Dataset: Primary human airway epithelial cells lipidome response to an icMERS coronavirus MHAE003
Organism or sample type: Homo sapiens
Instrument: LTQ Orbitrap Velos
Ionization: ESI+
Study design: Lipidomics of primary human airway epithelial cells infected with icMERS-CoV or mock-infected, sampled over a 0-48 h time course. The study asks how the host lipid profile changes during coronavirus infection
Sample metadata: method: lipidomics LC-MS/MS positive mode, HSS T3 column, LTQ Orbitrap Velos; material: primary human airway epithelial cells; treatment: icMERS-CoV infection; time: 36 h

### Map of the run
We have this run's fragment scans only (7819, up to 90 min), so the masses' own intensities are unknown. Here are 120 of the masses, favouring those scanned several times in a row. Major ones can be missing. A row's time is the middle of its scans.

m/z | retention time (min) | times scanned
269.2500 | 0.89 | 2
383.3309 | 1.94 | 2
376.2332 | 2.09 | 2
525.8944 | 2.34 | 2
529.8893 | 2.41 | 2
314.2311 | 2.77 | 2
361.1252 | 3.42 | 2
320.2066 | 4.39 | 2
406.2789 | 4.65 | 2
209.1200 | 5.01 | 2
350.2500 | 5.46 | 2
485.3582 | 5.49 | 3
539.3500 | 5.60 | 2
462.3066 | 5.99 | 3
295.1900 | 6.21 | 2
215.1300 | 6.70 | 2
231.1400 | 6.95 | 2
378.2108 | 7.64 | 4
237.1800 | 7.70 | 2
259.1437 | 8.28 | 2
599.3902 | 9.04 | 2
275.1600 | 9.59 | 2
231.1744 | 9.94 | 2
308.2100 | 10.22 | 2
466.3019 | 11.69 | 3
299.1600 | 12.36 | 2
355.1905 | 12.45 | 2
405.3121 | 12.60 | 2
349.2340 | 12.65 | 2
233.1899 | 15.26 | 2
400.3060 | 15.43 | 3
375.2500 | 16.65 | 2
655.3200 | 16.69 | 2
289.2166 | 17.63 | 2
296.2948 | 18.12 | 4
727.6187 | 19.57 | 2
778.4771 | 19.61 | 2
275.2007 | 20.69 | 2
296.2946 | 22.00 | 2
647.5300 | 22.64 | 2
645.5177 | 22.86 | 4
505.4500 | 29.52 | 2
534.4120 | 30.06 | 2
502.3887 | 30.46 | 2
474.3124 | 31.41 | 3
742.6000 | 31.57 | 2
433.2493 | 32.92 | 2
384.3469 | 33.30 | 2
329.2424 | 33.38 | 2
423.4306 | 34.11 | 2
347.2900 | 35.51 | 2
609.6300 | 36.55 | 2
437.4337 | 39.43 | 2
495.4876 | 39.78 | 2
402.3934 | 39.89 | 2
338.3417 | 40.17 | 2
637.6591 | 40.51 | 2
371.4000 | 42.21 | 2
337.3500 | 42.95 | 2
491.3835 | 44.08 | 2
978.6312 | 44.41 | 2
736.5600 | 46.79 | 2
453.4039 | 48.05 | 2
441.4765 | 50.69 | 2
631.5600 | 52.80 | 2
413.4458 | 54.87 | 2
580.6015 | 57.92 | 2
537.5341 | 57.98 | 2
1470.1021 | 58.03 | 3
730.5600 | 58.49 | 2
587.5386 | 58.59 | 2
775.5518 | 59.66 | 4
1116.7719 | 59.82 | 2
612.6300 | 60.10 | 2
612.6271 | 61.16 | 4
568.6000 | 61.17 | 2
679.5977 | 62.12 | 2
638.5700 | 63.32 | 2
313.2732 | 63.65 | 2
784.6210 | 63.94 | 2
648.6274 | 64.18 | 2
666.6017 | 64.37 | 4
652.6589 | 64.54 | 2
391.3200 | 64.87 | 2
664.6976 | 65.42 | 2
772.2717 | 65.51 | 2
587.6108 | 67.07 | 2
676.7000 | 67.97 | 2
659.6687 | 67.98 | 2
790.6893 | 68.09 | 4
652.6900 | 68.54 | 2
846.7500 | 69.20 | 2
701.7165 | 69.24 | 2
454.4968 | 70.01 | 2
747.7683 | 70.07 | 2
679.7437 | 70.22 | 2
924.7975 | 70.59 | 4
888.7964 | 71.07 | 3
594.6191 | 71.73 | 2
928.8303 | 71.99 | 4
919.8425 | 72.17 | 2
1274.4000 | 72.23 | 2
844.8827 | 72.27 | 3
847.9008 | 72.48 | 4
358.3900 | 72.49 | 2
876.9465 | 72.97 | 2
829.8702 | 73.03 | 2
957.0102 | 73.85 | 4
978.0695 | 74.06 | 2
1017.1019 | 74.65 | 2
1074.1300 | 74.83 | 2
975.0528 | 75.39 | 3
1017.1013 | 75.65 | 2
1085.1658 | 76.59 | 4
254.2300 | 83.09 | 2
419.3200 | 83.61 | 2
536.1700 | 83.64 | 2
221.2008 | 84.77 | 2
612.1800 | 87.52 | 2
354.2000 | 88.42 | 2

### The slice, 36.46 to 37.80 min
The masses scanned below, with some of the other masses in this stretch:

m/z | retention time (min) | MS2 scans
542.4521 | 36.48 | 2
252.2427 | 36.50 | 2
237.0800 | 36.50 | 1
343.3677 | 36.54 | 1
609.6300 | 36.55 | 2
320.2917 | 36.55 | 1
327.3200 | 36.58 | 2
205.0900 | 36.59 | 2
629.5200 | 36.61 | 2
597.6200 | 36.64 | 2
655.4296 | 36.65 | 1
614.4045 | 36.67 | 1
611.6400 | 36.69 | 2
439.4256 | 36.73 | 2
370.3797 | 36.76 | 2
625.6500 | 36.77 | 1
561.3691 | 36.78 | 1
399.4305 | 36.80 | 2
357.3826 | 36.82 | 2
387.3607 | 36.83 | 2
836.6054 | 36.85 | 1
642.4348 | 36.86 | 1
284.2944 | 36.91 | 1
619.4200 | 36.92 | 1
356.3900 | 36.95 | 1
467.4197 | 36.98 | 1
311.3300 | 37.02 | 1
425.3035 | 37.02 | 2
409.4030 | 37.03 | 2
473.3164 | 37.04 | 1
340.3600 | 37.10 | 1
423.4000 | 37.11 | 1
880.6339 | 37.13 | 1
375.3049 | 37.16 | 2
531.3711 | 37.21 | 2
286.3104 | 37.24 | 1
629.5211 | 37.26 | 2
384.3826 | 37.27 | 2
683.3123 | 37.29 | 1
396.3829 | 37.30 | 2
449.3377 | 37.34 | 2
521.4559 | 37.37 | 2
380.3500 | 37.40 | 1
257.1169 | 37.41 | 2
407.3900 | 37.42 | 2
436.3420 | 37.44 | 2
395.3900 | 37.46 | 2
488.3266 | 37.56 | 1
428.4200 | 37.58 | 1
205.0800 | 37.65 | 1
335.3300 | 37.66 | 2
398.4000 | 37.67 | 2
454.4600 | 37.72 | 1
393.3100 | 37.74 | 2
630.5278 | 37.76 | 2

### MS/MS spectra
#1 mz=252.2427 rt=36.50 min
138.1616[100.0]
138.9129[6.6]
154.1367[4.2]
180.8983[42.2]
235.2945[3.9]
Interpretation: Composition C15H30N3+; not identified further. This scan alone may not settle the call. Much of the strong signal is not assigned to this ion.

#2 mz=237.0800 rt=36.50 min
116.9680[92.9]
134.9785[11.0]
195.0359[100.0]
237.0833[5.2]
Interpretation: Likely inorganic or metal-containing ion.

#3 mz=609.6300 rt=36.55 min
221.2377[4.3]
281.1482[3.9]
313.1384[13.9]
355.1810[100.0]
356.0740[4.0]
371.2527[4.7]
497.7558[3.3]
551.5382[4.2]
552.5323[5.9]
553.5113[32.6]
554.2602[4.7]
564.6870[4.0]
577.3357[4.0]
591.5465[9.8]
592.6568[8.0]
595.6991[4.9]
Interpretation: Likely siloxane background ion. This scan alone may not settle the call.

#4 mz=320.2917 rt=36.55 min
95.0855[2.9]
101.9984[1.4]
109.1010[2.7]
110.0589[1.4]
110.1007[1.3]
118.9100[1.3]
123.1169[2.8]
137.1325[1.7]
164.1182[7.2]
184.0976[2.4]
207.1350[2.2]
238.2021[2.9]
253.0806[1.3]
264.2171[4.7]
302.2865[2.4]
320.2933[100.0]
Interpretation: Tentative composition C21H38NO+.

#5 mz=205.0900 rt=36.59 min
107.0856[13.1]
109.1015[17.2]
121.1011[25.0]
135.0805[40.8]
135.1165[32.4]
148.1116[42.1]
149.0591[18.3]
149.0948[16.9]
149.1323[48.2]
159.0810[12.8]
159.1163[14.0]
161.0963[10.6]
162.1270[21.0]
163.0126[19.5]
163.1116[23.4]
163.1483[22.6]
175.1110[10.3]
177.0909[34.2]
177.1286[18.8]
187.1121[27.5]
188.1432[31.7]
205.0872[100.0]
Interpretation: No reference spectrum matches. No confident formula. By mass alone: 159.1163 C12H15+, 109.1015 C8H13+.

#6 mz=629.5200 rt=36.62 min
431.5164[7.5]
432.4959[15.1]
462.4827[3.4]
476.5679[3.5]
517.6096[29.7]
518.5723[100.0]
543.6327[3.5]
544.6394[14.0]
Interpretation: Likely inorganic or metal-containing ion.

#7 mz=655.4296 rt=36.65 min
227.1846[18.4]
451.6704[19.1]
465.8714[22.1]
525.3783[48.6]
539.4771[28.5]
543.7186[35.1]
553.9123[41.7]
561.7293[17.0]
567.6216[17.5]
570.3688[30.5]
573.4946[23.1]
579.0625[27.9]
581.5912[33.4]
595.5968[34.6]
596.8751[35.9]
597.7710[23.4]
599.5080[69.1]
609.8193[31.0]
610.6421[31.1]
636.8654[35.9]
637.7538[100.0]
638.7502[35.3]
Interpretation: Tentative composition C38H59N2O7+. This ion alone may not settle the call.

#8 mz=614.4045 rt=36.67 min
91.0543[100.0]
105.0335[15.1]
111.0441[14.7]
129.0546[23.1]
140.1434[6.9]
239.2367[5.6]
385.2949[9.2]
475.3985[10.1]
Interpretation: C36H56NO7+; most likely C36H52O7 as [M+NH4]+. No structure assigned.
Structure candidates for C36H52O7 [M+NH4]+, most likely first: CCCCCCCCCCCCCCCC(=O)OCC(O)C1OC(c2ccccc2)OC2COC(c3ccccc3)OC21, p=0.18 | CC(C)CCCCCCCCCCCCC(=O)OCC(O)C1OC(c2ccccc2)OC2COC(c3ccccc3)OC21, p=0.10 | none of these, p=0.72
Peak formulas, by exact mass: 475.3985 = C30H53NO3+• | 385.2949 = C22H41O5+ | 239.2367 = C16H31O+ | 129.0546 = C6H9O3+ | 111.0441 = C6H7O2+ | 105.0335 = C7H5O+ | 91.0543 = C7H7+

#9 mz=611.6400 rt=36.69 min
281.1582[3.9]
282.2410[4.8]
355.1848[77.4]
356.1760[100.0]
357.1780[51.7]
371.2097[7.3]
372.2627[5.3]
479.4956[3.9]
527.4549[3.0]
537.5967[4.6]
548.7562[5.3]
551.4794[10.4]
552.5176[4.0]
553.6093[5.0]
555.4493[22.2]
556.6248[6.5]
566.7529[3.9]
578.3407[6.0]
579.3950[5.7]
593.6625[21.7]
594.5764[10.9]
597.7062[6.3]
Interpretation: Likely siloxane background ion. This scan alone may not settle the call.

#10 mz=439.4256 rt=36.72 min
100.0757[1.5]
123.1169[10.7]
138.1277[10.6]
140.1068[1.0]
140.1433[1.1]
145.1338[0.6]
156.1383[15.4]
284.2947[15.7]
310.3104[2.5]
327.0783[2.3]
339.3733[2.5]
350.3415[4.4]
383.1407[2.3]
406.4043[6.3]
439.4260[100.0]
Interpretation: [M+H]+ of C27H54N2O2; a weak lead is CCCCCCCCCCCCCCCCCC(=O)NC1CC(C)(C)N(O)C(C)(C)C1 or something close to it.
Peak formulas, by exact mass: 439.4260 = C27H55N2O2+ (precursor) | 350.3415 = C23H44NO+ | 339.3733 = C22H47N2+ | 310.3104 = C20H40NO+ | 284.2947 = C18H38NO+ | 156.1383 = C9H18NO+ | 140.1433 = C9H18N+ | 140.1068 = C8H14NO+ | 138.1277 = C9H16N+ | 123.1169 = C9H15+ | 100.0757 = C5H10NO+

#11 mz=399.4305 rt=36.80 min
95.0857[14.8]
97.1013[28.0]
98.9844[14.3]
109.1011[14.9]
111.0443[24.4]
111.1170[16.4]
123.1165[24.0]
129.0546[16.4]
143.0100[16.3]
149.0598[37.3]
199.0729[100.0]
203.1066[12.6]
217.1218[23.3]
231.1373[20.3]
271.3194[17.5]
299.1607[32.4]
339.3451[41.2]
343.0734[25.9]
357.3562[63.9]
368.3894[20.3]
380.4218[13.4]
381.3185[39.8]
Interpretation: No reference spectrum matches. No confident formula. Losses from the precursor: CH5N to 368.3894. By mass alone: 123.1165 C9H15+, 111.1170 C8H15+, 109.1011 C8H13+, 97.1013 C7H13+, 95.0857 C7H11+.

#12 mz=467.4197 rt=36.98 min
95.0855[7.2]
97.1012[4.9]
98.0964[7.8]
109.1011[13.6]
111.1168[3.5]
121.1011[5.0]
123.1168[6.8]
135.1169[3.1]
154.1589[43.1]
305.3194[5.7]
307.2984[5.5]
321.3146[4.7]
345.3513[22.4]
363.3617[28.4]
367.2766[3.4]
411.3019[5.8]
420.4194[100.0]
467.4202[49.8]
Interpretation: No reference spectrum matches. Tentative formulas, best first: C28H55N2O3+ 0.63. The first would be C28H54N2O3 as [M+H]+. Under C28H55N2O3+: fragment formulas: 363.3617 C25H47O+, 345.3513 C25H45+, 321.3146 C22H41O+, 307.2984 C21H39O+, 305.3194 C22H41+, 154.1589 C10H20N+, 123.1168 C9H15+, 121.1011 C9H13+, 109.1011 C8H13+, 98.0964 C6H12N+, 97.1012 C7H13+, 95.0855 C7H11+.

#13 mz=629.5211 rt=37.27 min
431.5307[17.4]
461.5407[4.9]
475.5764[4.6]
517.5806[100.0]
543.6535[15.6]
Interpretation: Likely inorganic or metal-containing ion. This scan alone may not settle the call.

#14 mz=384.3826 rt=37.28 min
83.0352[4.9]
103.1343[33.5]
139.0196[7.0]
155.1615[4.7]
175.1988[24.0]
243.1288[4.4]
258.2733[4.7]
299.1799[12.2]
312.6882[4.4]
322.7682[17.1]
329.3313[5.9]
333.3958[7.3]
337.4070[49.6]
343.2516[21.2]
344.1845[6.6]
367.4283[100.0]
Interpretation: Tentative composition C24H50NO2+. Much of the strong signal is not assigned to this ion.

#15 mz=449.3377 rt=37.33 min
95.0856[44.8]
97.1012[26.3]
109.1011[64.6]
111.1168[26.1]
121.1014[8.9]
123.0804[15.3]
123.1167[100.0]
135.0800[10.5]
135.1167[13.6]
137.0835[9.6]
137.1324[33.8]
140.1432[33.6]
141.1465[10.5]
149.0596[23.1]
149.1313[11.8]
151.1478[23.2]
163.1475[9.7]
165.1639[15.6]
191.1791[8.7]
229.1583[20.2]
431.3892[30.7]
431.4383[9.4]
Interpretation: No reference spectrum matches. Tentative formulas, best first: C26H45N2O4+ 0.35. By mass alone: 165.1639 C12H21+, 151.1478 C11H19+, 140.1432 C9H18N+, 137.1324 C10H17+, 135.1167 C10H15+, 123.1167 C9H15+, 121.1014 C9H13+, 111.1168 C8H15+, 109.1011 C8H13+, 97.1012 C7H13+, 95.0856 C7H11+.

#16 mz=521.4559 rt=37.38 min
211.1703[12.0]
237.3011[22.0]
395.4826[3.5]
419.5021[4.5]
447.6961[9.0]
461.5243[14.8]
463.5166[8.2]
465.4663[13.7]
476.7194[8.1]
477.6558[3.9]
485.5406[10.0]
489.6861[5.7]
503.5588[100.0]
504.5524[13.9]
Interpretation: Composition C33H61O4+; not identified further. This scan alone may not settle the call.

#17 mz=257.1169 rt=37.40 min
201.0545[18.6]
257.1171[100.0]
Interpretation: C16H17O3+; most likely C16H16O3 as [M+H]+. No structure assigned.
Peak formulas, by exact mass: 257.1171 = C16H17O3+ (precursor) | 201.0545 = C12H9O3+

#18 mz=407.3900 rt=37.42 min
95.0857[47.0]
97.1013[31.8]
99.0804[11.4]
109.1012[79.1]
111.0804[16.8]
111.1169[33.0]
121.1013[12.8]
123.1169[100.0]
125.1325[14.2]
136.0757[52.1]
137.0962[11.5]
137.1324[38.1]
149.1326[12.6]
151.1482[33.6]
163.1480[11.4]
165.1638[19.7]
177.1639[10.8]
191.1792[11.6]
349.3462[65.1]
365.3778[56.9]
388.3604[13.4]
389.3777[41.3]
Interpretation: C27H51O2+; most likely C27H50O2 as [M+H]+. No structure assigned.
Peak formulas, by exact mass: 389.3777 = C27H49O+ | 365.3778 = C25H49O+ | 349.3462 = C24H45O+ | 191.1792 = C14H23+ | 177.1639 = C13H21+ | 165.1638 = C12H21+ | 163.1480 = C12H19+ | 151.1482 = C11H19+ | 149.1326 = C11H17+ | 137.1324 = C10H17+ | 137.0962 = C9H13O+ | 125.1325 = C9H17+ | 123.1169 = C9H15+ | 121.1013 = C9H13+ | 111.1169 = C8H15+ | 111.0804 = C7H11O+ | 109.1012 = C8H13+ | 99.0804 = C6H11O+ | 97.1013 = C7H13+ | 95.0857 = C7H11+

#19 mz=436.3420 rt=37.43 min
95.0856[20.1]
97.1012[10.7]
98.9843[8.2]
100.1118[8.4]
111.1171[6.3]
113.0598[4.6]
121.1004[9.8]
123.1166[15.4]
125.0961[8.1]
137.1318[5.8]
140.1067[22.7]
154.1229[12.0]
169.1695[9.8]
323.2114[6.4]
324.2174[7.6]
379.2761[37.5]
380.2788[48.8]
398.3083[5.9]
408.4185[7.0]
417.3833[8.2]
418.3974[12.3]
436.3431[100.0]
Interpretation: Tentative composition C26H46NO4+.
Peak formulas, by exact mass: 436.3431 = C26H46NO4+ (precursor) | 380.2788 = C22H38NO4+ | 324.2174 = C18H30NO4+ | 323.2114 = C18H29NO4+• | 154.1229 = C9H16NO+ | 140.1067 = C8H14NO+ | 137.1318 = C10H17+ | 125.0961 = C8H13O+ | 123.1166 = C9H15+ | 121.1004 = C9H13+ | 113.0598 = C6H9O2+ | 111.1171 = C8H15+ | 100.1118 = C6H14N+ | 97.1012 = C7H13+ | 95.0856 = C7H11+

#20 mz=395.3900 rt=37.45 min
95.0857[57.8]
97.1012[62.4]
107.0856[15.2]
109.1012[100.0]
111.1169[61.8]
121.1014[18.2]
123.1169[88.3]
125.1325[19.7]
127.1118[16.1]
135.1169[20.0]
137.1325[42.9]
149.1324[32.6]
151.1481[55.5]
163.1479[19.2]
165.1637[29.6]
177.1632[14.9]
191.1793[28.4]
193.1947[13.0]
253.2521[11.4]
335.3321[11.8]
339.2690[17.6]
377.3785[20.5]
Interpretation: C26H51O2+; most likely C26H50O2 as [M+H]+. No structure assigned.
Peak formulas, by exact mass: 377.3785 = C26H49O+ | 335.3321 = C23H43O+ | 253.2521 = C17H33O+ | 193.1947 = C14H25+ | 191.1793 = C14H23+ | 177.1632 = C13H21+ | 165.1637 = C12H21+ | 163.1479 = C12H19+ | 151.1481 = C11H19+ | 149.1324 = C11H17+ | 137.1325 = C10H17+ | 135.1169 = C10H15+ | 127.1118 = C8H15O+ | 125.1325 = C9H17+ | 123.1169 = C9H15+ | 121.1014 = C9H13+ | 111.1169 = C8H15+ | 109.1012 = C8H13+ | 107.0856 = C8H11+ | 97.1012 = C7H13+ | 95.0857 = C7H11+

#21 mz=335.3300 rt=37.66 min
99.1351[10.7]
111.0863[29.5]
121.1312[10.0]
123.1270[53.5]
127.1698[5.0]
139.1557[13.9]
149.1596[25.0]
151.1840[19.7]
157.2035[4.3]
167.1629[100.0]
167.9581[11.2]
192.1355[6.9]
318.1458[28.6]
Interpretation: Composition C23H43O+; not identified further. This scan alone may not settle the call. Much of the strong signal is not assigned to this ion.

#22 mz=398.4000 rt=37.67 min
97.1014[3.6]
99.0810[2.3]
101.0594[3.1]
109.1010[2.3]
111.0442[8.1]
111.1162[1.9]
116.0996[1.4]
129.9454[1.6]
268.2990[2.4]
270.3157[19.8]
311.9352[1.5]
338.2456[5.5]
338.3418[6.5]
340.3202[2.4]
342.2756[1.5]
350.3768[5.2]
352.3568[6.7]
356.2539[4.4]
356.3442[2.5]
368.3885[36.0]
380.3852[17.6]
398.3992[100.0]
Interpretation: C25H52NO2+; most likely C25H51NO2 as [M+H]+. No structure assigned.
Peak formulas, by exact mass: 398.3992 = C25H52NO2+ (precursor) | 368.3885 = C24H50NO+ | 352.3568 = C23H46NO+ | 350.3768 = C24H48N+ | 340.3202 = C21H42NO2+ | 338.3418 = C22H44NO+ | 270.3157 = C18H40N+ | 268.2990 = C18H38N+ | 111.1162 = C8H15+ | 109.1010 = C8H13+ | 101.0594 = C5H9O2+ | 99.0810 = C6H11O+ | 97.1014 = C7H13+

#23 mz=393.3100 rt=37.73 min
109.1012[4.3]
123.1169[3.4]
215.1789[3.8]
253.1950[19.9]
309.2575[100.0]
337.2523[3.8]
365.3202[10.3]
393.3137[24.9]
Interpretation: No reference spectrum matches. Tentative formulas, best first: C23H41N2O3+ 0.17.

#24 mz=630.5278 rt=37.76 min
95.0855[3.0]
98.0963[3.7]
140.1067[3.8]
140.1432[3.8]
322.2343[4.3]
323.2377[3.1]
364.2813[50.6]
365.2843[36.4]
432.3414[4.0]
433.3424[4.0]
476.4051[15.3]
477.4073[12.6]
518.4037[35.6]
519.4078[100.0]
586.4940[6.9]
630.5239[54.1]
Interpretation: Likely inorganic or metal-containing ion. This scan alone may not settle the call.

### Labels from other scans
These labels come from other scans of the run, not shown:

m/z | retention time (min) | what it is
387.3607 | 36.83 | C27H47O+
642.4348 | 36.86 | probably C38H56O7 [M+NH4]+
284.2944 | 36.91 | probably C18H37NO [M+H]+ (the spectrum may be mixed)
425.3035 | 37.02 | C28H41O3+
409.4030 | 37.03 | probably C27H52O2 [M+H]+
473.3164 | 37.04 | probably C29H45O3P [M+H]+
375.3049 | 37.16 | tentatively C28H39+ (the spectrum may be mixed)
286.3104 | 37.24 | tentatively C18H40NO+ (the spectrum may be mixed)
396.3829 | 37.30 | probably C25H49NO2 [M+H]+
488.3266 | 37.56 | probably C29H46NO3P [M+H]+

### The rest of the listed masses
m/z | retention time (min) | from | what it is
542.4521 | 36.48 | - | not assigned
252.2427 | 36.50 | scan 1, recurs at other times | probably C15H30N3+ (the spectrum may be mixed) (perhaps background, or a peak's tail)
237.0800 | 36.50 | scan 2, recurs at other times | probably an inorganic or metal-containing ion (perhaps background, or a peak's tail)
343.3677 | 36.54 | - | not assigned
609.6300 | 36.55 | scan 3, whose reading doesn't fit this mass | not assigned
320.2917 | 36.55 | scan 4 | tentatively C21H38NO+
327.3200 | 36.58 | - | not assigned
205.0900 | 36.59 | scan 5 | not assigned
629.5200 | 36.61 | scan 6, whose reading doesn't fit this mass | not assigned
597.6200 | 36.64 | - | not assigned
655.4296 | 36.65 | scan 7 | tentatively C38H59N2O7+
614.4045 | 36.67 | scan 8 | probably C36H52O7 [M+NH4]+
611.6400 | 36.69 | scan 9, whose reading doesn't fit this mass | not assigned
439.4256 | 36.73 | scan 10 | tentatively CCCCCCCCCCCCCCCCCC(=O)NC1CC(C)(C)N(O)C(C)(C)C1 or an isomer, C27H54N2O2 [M+H]+, usually a lab contaminant
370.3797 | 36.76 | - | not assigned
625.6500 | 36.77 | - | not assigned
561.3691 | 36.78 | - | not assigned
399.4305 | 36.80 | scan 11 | not assigned
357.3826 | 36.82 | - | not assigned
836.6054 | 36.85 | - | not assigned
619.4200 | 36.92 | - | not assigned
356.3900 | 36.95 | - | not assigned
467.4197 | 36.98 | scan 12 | not assigned
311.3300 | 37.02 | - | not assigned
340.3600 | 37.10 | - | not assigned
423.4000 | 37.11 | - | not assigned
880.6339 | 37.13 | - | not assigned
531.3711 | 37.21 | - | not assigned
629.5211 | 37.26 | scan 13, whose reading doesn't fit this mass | not assigned
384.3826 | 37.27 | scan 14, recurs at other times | tentatively C24H50NO2+ (the spectrum may be mixed) (perhaps background, or a peak's tail)
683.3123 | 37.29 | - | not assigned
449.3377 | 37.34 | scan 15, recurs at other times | not assigned (perhaps background, or a peak's tail)
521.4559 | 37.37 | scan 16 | probably C33H61O4+
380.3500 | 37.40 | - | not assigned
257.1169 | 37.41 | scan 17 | probably C16H16O3 [M+H]+
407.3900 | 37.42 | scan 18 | probably C27H50O2 [M+H]+
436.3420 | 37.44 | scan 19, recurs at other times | tentatively C26H46NO4+ (perhaps background, or a peak's tail)
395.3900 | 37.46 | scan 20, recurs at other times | probably C26H50O2 [M+H]+ (perhaps background, or a peak's tail)
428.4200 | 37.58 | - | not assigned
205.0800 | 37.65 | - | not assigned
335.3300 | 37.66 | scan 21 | probably C23H43O+ (the spectrum may be mixed)
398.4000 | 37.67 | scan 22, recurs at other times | probably C25H51NO2 [M+H]+ (perhaps background, or a peak's tail)
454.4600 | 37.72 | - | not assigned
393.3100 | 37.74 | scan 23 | not assigned
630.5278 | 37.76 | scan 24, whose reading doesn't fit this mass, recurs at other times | not assigned (perhaps background, or a peak's tail)